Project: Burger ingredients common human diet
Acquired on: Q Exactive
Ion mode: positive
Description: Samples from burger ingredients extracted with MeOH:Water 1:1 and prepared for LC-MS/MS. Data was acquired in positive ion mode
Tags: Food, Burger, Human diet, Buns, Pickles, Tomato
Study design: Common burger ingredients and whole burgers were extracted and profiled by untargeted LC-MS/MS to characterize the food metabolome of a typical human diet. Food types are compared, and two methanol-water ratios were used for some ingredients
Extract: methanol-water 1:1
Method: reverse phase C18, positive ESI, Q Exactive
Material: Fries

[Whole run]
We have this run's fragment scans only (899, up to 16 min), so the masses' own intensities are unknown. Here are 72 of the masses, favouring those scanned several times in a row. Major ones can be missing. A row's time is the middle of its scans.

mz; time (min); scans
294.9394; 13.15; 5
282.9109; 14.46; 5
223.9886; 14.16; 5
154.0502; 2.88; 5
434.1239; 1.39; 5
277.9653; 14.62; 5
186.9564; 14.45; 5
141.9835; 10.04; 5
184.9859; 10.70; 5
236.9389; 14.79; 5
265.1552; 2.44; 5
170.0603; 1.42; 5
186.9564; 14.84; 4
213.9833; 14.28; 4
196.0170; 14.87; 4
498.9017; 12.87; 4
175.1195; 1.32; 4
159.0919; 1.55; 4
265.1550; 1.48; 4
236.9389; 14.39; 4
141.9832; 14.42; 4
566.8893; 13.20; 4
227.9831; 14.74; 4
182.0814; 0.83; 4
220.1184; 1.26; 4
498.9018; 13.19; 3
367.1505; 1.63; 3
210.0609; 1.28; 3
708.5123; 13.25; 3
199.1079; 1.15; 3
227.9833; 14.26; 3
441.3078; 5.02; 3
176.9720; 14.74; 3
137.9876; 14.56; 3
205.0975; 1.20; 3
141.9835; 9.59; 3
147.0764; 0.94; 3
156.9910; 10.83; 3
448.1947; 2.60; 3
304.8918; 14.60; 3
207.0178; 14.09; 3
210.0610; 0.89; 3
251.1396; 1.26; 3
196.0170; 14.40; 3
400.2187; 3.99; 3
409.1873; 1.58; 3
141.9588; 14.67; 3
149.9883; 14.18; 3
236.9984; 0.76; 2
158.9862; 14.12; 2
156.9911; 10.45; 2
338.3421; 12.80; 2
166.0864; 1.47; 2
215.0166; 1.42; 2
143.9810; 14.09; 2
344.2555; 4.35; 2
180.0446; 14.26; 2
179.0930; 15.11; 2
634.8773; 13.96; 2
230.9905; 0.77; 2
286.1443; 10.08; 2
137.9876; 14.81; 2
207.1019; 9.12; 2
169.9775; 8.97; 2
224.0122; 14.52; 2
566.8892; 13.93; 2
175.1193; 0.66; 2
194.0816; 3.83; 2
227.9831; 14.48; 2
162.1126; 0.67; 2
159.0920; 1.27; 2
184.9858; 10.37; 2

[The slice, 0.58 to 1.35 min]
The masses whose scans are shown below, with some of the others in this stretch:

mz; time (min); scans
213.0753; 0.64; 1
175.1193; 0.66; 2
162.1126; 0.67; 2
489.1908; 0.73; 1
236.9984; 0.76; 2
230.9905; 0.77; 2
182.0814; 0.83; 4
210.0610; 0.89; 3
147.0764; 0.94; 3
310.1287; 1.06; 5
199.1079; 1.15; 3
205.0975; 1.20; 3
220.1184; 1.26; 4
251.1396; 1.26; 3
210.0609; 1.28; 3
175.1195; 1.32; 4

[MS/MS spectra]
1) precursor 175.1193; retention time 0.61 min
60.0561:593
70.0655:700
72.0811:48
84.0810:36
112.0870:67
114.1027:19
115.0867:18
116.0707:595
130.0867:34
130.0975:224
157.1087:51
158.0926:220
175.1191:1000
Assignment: C6H14N4O2, seen as [M+H]+. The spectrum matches Arginine, N=C(N)NCCCC(N)C(=O)O (MSI level 2).
Fragment ions: m/z 70.0655 C4H8N+; m/z 72.0811 C4H10N+; m/z 112.0870 C5H10N3+; m/z 114.1027 C5H12N3+; m/z 115.0867 C5H11N2O+; m/z 116.0707 C5H10NO2+ from *CCCC(N)C(=O)O; m/z 130.0975 C5H12N3O+; m/z 157.1087 C6H13N4O+; m/z 158.0926 C6H12N3O2+; m/z 175.1191 precursor

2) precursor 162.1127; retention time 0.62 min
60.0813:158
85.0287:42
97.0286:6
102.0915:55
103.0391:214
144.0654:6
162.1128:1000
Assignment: Composition C7H16NO3+; not identified further. Confidence 1.00.
Fragment ions: m/z 60.0813 C3H10N+; m/z 85.0287 C4H5O2+; m/z 102.0915 C5H12NO+; m/z 103.0391 C4H7O3+; m/z 162.1128 precursor

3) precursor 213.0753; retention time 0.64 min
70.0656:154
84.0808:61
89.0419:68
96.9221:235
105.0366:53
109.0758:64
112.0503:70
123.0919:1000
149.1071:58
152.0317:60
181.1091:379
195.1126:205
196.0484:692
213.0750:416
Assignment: Elutes with scan 1, and the two masses fit one molecule, C6H14N4O2, as [M+H]+ there and [M+K]+ here. The ion is then C6H14KN4O2+.

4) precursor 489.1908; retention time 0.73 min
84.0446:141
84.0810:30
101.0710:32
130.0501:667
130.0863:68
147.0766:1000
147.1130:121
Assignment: Tentative formulas, best first: C21H33N2O9S+, score 0.39; C24H30ClN4O5+, score 0.10.

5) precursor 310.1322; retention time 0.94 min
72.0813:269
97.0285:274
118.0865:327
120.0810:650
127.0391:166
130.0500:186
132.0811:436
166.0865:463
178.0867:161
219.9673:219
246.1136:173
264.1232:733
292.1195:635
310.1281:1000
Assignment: No confident match or formula.

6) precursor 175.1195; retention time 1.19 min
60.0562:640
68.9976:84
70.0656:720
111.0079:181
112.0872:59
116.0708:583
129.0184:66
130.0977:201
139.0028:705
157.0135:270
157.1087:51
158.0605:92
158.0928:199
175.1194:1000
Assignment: [M+H]+ of C6H14N4O2; best candidate, uncertain: Arginine, NC(N)=NCCCC(N)C(=O)O. Confidence 0.69.
Ranked candidates for C6H14N4O2 [M+H]+: Arginine, NC(N)=NCCCC(N)C(=O)O, p=0.69; none of these, p=0.31
Fragment ions: m/z 68.9976 C3HO2+; m/z 70.0656 C4H8N+; m/z 112.0872 C5H10N3+; m/z 116.0708 C5H10NO2+; m/z 130.0977 C5H12N3O+; m/z 157.1087 C6H13N4O+; m/z 158.0928 C6H12N3O2+; m/z 175.1194 precursor

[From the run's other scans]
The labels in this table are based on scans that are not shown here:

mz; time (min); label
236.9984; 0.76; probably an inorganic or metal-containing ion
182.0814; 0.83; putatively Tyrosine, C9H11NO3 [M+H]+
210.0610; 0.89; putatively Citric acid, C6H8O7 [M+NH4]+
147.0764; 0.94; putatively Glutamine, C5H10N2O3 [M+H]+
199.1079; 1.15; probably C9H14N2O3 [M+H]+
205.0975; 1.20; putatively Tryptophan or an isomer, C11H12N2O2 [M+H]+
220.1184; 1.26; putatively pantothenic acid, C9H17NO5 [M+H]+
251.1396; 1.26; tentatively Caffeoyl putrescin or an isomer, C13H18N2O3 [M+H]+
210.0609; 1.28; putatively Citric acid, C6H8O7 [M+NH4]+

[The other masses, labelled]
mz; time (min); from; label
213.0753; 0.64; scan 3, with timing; probably [M+K]+ of the molecule that gives 175.1193 (putatively Arginine)
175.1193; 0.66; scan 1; putatively Arginine, C6H14N4O2 [M+H]+
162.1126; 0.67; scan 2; C7H16NO3+
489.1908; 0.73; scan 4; unlabelled
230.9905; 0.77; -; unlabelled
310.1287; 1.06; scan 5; unlabelled
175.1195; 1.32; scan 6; tentatively Arginine, C6H14N4O2 [M+H]+

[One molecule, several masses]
- At 0.66 min, 2 masses probably come from one molecule, putatively Arginine (C6H14N4O2): 175.1193 [M+H]+ and 213.0753 [M+K]+.